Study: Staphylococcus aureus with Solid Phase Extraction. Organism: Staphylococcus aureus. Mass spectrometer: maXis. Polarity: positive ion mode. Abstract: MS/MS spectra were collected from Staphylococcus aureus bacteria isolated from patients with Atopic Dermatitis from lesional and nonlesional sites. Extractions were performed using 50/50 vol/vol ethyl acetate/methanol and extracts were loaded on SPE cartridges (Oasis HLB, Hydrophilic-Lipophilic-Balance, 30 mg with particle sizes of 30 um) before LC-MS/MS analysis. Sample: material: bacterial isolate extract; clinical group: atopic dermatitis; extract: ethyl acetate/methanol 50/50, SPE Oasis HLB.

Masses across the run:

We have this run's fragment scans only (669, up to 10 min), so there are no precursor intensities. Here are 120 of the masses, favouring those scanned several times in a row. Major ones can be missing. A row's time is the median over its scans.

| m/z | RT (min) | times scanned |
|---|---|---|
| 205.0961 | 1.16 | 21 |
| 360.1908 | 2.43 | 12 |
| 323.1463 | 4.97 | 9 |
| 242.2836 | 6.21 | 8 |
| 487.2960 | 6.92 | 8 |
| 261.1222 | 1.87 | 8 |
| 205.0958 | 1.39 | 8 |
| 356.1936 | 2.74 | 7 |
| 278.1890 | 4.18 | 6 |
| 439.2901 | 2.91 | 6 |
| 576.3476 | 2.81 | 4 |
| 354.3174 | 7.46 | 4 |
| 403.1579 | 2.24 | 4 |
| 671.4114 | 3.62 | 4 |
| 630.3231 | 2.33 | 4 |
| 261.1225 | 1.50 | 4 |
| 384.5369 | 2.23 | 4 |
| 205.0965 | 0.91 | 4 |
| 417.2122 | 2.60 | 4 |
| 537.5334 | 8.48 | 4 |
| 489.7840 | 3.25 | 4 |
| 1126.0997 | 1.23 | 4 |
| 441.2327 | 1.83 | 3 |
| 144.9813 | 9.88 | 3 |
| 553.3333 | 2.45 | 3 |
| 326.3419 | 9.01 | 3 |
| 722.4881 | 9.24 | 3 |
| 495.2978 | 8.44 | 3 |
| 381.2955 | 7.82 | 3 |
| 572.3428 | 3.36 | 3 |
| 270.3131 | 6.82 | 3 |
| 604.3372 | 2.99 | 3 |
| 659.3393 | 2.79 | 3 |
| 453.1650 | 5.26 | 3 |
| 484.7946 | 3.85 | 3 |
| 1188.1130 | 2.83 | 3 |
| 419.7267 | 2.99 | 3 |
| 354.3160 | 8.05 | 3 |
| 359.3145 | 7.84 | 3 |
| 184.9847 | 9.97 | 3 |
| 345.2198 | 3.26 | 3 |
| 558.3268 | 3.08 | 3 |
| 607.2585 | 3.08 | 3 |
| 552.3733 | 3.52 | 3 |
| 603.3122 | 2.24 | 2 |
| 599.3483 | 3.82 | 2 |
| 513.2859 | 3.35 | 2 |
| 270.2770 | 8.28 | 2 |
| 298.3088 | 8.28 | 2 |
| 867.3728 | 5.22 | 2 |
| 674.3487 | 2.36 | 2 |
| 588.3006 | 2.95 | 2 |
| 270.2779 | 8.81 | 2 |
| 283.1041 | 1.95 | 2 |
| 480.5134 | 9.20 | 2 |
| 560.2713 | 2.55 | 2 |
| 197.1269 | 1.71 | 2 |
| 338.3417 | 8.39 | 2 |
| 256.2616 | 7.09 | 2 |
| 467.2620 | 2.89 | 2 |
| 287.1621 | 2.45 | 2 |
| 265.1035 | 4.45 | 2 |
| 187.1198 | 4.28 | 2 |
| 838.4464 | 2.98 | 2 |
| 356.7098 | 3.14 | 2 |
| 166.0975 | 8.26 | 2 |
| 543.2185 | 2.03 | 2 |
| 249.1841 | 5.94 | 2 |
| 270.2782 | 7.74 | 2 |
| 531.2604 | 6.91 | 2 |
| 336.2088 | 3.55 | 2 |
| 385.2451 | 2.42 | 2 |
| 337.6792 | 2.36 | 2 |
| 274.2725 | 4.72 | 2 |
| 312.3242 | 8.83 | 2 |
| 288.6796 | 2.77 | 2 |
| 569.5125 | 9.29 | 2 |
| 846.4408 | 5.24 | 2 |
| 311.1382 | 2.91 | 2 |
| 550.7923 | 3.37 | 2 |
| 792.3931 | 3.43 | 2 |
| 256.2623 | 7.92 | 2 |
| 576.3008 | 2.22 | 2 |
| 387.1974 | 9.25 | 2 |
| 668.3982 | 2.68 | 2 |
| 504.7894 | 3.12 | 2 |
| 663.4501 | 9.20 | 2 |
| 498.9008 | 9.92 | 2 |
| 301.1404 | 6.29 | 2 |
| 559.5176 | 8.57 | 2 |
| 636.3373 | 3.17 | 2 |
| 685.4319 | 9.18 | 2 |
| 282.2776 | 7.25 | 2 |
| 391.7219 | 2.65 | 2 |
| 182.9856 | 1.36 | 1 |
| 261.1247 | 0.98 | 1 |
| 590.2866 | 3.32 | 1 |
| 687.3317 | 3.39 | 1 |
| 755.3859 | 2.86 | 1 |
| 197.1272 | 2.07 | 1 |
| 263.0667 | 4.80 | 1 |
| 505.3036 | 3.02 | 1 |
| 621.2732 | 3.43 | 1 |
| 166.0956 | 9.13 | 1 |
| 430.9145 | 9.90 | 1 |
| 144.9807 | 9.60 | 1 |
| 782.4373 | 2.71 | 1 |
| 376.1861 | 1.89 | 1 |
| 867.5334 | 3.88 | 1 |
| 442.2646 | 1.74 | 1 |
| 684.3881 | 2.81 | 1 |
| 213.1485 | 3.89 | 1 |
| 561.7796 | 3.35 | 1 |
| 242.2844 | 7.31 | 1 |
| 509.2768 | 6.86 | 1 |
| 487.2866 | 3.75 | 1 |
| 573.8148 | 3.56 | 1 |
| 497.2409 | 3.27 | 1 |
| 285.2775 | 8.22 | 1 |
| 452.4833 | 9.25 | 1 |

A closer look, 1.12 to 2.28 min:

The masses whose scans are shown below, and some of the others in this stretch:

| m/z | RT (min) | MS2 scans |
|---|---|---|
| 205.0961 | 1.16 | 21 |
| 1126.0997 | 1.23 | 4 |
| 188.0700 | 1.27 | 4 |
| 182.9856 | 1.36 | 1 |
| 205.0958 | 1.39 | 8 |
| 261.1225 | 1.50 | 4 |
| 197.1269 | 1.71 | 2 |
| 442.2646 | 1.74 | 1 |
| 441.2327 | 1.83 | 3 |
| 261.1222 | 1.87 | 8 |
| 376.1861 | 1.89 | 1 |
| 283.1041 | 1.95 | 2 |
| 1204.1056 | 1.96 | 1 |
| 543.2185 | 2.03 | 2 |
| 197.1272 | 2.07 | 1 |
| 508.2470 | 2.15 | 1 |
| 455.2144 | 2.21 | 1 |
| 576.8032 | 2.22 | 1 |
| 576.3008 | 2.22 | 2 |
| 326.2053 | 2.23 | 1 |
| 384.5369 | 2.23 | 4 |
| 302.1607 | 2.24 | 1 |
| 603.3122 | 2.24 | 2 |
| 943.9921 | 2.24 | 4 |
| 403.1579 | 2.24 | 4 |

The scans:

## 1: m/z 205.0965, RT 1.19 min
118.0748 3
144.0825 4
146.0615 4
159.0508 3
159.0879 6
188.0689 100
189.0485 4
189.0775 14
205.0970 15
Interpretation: [M+H]+ of C11H12N2O2, probably Tryptophan, NC(Cc1c[nH]c2ccccc12)C(=O)O. Estimated probability 0.77.
Peaks: m/z 188.0689 C11H10NO2+ loss of NH3 | m/z 205.0970 C11H13N2O2+ precursor
Chance of each structure for C11H12N2O2 [M+H]+: 0.77 Tryptophan, NC(Cc1c[nH]c2ccccc12)C(=O)O | 0.23 other

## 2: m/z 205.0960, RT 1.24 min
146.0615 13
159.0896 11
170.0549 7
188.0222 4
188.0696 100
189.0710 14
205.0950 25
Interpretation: [M+H]+ of C11H12N2O2, probably Tryptophan, NC(Cc1c[nH]c2ccccc12)C(=O)O. A better scan would help confirm this. Estimated probability 0.72.
Peaks: m/z 159.0896 C10H11N2+ tryptophan immonium | m/z 188.0696 C11H10NO2+ loss of NH3 | m/z 205.0950 C11H13N2O2+ precursor
Chance of each structure for C11H12N2O2 [M+H]+: 0.72 Tryptophan, NC(Cc1c[nH]c2ccccc12)C(=O)O | 0.28 other

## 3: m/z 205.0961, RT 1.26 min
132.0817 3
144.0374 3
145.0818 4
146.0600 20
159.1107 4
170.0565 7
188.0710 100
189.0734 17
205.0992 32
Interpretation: [M+H]+ of C11H12N2O2, probably Tryptophan, NC(Cc1c[nH]c2ccccc12)C(=O)O. Estimated probability 0.82.
Peaks: m/z 146.0600 C9H8NO+ loss of C2H5NO | m/z 188.0710 C11H10NO2+ loss of NH3
Chance of each structure for C11H12N2O2 [M+H]+: 0.82 Tryptophan, NC(Cc1c[nH]c2ccccc12)C(=O)O | 0.18 other

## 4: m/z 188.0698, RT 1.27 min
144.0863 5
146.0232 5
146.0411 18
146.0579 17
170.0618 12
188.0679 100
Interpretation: Ion formula C11H10NO2+; adduct and structure open.

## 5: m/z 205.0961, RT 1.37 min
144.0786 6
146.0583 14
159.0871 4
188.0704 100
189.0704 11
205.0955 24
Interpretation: [M+H]+ of C11H12N2O2, probably Tryptophan, NC(Cc1c[nH]c2ccccc12)C(=O)O. Estimated probability 0.83.
Peaks: m/z 144.0786 C10H10N+ loss of CH3NO2 | m/z 146.0583 C9H8NO+ loss of C2H5NO | m/z 188.0704 C11H10NO2+ loss of NH3 | m/z 205.0955 C11H13N2O2+ precursor
Chance of each structure for C11H12N2O2 [M+H]+: 0.83 Tryptophan, NC(Cc1c[nH]c2ccccc12)C(=O)O | 0.17 other

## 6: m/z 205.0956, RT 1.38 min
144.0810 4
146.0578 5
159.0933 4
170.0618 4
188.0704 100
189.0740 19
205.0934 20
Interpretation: [M+H]+ of C11H12N2O2, probably Tryptophan, NC(Cc1c[nH]c2ccccc12)C(=O)O. Estimated probability 0.81.
Peaks: m/z 144.0810 C10H10N+ loss of CH3NO2 | m/z 146.0578 C9H8NO+ loss of C2H5NO | m/z 188.0704 C11H10NO2+ loss of NH3
Chance of each structure for C11H12N2O2 [M+H]+: 0.81 Tryptophan, NC(Cc1c[nH]c2ccccc12)C(=O)O | 0.19 other

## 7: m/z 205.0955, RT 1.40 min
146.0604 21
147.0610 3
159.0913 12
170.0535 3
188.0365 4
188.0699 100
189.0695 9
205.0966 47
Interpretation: [M+H]+ of C11H12N2O2, probably Tryptophan, NC(Cc1c[nH]c2ccccc12)C(=O)O. Estimated probability 0.83.
Peaks: m/z 146.0604 C9H8NO+ loss of C2H5NO | m/z 159.0913 C10H11N2+ tryptophan immonium | m/z 188.0699 C11H10NO2+ loss of NH3 | m/z 205.0966 C11H13N2O2+ precursor
Chance of each structure for C11H12N2O2 [M+H]+: 0.83 Tryptophan, NC(Cc1c[nH]c2ccccc12)C(=O)O | 0.17 other

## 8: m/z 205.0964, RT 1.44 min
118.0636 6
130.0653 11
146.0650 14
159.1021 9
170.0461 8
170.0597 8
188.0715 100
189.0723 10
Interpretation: Tentatively Tryptophan, NC(Cc1c[nH]c2ccccc12)C(=O)O or a related isomer (C11H12N2O2, [M+H]+). A better scan would help confirm this. Estimated probability 0.68.
Peaks: m/z 118.0636 C8H8N+ loss of C3H5NO2 | m/z 130.0653 C9H8N+ loss of C2H5NO2 | m/z 170.0597 C11H8NO+ loss of H2O + NH3 | m/z 188.0715 C11H10NO2+ loss of NH3
Chance of each structure for C11H12N2O2 [M+H]+: 0.41 Tryptophan, NC(Cc1c[nH]c2ccccc12)C(=O)O | 0.59 other

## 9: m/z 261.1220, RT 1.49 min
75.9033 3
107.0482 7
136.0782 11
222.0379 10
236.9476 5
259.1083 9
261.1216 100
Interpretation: Best ion formula, uncertain: C14H17N2O3+.

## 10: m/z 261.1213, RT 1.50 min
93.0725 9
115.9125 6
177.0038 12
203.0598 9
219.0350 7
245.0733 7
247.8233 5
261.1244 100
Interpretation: Best ion formula, uncertain: C14H17N2O3+. A better scan would help confirm this.

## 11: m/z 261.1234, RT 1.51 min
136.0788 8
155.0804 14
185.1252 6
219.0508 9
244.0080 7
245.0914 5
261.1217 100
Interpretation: Ion formula C14H17N2O3+; adduct and structure open. A better scan would help confirm this.

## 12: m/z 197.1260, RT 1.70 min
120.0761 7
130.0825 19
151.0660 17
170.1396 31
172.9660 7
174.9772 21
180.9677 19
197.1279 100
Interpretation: Best ion formula, uncertain: C10H17N2O2+. A better scan would help confirm this.

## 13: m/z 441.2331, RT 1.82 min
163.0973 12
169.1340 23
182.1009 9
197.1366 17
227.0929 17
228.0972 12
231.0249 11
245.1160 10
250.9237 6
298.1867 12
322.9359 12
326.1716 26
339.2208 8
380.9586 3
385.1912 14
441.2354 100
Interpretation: C20H33N4O7+; most likely C20H32N4O7 as [M+H]+. No structure assigned. A better scan would help confirm this. Estimated probability 0.87.
Peaks: m/z 169.1340 C9H17N2O+ | m/z 182.1009 C6H16NO5+ | m/z 228.0972 C9H14N3O4+ | m/z 231.0249 C7H7N2O7+ | m/z 245.1160 C15H17O3+ loss of C5H16N4O4 | m/z 298.1867 C12H28NO7+ loss of C8H5N3 | m/z 326.1716 C15H24N3O5+ loss of C5H9NO2 | m/z 385.1912 C18H29N2O7+ loss of C2H4N2 | m/z 441.2354 C20H33N4O7+ precursor

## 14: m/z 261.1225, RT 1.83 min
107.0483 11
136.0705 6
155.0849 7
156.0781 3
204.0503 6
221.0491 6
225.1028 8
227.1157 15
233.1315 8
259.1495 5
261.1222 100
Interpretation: Ion formula C14H17N2O3+; adduct and structure open.

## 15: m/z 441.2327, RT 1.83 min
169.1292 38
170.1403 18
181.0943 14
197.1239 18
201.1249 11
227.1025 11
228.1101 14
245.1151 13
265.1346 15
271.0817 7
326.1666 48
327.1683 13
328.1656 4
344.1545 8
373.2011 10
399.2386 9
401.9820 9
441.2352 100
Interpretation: C20H33N4O7+; most likely C20H32N4O7 as [M+H]+. No structure assigned. A better scan would help confirm this. Estimated probability 0.87.
Peaks: m/z 197.1239 C5H17N4O4+ | m/z 227.1025 C10H15N2O4+ | m/z 265.1346 C17H17N2O+ | m/z 271.0817 C12H15O7+ loss of C8H18N4 | m/z 326.1666 C15H24N3O5+ loss of C5H9NO2 | m/z 328.1656 C18H22N3O3+ | m/z 441.2352 C20H33N4O7+ precursor

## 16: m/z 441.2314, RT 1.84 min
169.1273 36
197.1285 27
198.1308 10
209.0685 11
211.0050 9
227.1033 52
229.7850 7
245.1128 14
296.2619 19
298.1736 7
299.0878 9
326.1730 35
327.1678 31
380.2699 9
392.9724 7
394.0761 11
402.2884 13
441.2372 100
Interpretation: C20H33N4O7+; most likely C20H32N4O7 as [M+H]+. No structure assigned. Estimated probability 0.94.
Peaks: m/z 197.1285 C10H17N2O2+ | m/z 245.1128 C10H17N2O5+ loss of C10H16N2O2 | m/z 298.1736 C14H24N3O4+ loss of C6H9NO3 | m/z 299.0878 C12H15N2O7+ loss of C8H18N2 | m/z 441.2372 C20H33N4O7+ precursor
Chance of each structure for C20H32N4O7 [M+H]+: 0.15 CC(C)C(NC(=O)C1CCCN1)C(=O)NC(CCC(=O)O)C(=O)N1CCCC1C(=O)O (in silico) | 0.85 other

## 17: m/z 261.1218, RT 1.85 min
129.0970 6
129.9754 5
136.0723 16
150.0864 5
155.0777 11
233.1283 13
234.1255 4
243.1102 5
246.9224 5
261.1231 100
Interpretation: Best ion formula, uncertain: C14H17N2O3+.

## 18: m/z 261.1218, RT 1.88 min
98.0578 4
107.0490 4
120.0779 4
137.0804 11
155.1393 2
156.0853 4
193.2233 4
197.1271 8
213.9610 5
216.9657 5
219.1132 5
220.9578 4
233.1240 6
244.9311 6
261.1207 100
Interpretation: Ion formula C14H17N2O3+; adduct and structure open. A better scan would help confirm this.

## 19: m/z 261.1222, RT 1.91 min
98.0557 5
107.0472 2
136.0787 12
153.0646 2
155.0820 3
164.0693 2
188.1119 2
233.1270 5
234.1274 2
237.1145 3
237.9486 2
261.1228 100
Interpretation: Ion formula C14H17N2O3+; adduct and structure open. A better scan would help confirm this.

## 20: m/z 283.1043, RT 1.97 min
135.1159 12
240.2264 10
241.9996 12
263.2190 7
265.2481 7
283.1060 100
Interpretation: Ion formula C14H16N2NaO3+; adduct and structure open. This ion alone may not settle the call.

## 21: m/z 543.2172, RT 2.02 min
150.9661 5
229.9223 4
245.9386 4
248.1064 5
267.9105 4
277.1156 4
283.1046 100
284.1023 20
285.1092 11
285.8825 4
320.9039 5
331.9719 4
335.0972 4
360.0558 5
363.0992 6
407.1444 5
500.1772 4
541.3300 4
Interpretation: Ion formula C28H32N4NaO6+; adduct and structure open. Estimated probability 0.98.
Peaks: m/z 360.0558 C17H11N3NaO5+ loss of C11H21NO | m/z 500.1772 C26H27N3NaO6+ loss of C2H5N

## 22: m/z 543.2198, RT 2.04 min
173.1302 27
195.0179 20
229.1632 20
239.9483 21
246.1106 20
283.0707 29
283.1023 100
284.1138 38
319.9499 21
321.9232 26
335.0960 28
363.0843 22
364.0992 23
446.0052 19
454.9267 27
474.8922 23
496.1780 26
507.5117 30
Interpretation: Ion formula C28H32N4NaO6+; adduct and structure open. A better scan would help confirm this. Estimated probability 0.96.
Peaks: m/z 496.1780 C27H27N3NaO5+ loss of CH5NO

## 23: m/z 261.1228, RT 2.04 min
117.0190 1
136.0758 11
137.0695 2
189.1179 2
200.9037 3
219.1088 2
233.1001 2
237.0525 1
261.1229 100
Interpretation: C14H17N2O3+; most likely C14H16N2O3 as [M+H]+. No structure assigned. Estimated probability 0.74.
Peaks: m/z 136.0758 C8H10NO+ loss of C6H7NO2 | m/z 137.0695 C7H9N2O+ loss of C7H8O2 | m/z 261.1229 C14H17N2O3+ precursor
Chance of each structure for C14H16N2O3 [M+H]+: 0.35 cyclo(tyrosyl-prolyl), O=C1NC(Cc2ccc(O)cc2)C(=O)N2CCCC12 | 0.65 other

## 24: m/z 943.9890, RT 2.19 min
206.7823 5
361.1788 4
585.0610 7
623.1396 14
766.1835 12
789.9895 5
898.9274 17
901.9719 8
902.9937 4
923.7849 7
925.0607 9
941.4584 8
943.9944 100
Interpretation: Mass differences fit C2H2O to 901.9719, C2H7N to 898.9274.

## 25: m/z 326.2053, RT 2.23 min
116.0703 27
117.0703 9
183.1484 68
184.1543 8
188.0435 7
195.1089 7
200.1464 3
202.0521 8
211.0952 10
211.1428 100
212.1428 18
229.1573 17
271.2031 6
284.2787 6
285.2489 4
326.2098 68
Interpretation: C16H28N3O4+; most likely C16H27N3O4 as [M+H]+. No structure assigned. Estimated probability 0.95.
Peaks: m/z 116.0703 C5H10NO2+ | m/z 117.0703 C9H9+ | m/z 183.1484 C10H19N2O+ loss of C6H9NO3 | m/z 211.0952 C11H15O4+ loss of C5H13N3 | m/z 211.1428 C11H19N2O2+ loss of C5H9NO2 | m/z 212.1428 C15H18N+ | m/z 271.2031 C14H27N2O3+ loss of C2HNO | m/z 326.2098 C16H28N3O4+ precursor
Chance of each structure for C16H27N3O4 [M+H]+: 0.47 Pro-Ile-Pro, CCC(C)C(NC(=O)C1CCCN1)C(=O)N1CCCC1C(=O)O | 0.14 Pro-Leu-Pro, CC(C)CC(NC(=O)C1CCCN1)C(=O)N1CCCC1C(=O)O | 0.39 other

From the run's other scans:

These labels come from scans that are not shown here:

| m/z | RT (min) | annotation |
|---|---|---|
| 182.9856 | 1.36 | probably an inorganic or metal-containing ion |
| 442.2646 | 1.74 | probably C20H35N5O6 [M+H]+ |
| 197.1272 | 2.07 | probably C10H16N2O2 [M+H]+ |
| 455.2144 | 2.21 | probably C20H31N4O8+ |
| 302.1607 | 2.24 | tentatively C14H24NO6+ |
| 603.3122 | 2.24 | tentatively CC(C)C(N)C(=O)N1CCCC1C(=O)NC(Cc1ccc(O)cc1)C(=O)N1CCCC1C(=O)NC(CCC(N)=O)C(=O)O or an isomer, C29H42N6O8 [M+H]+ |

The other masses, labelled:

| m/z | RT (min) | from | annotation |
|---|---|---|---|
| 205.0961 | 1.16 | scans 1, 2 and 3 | likely Tryptophan, C11H12N2O2 [M+H]+ |
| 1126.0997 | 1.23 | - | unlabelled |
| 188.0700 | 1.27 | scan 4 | probably C11H10NO2+ |
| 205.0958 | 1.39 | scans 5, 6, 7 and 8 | likely Tryptophan, C11H12N2O2 [M+H]+ |
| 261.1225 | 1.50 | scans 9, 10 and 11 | tentatively C14H17N2O3+ |
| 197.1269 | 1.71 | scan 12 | tentatively C10H17N2O2+ |
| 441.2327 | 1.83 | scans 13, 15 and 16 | probably C20H32N4O7 [M+H]+ |
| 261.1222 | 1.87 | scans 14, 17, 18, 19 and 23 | probably C14H16N2O3 [M+H]+ |
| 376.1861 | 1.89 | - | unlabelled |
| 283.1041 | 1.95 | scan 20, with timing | probably [M+Na]+ of the molecule that gives 261.1222 (C14H16N2O3) |
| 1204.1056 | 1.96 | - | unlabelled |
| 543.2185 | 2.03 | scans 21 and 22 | C28H32N4NaO6+ |
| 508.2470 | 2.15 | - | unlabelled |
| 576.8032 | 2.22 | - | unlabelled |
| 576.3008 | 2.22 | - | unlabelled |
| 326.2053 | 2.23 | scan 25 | probably C16H27N3O4 [M+H]+ |
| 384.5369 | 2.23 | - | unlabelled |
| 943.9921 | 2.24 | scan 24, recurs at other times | unlabelled (perhaps background, or a peak's tail) |
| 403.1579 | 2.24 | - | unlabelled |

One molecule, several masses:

- At 1.87 min, 2 masses probably come from one molecule, C14H16N2O3: 261.1222 [M+H]+ and 283.1041 [M+Na]+.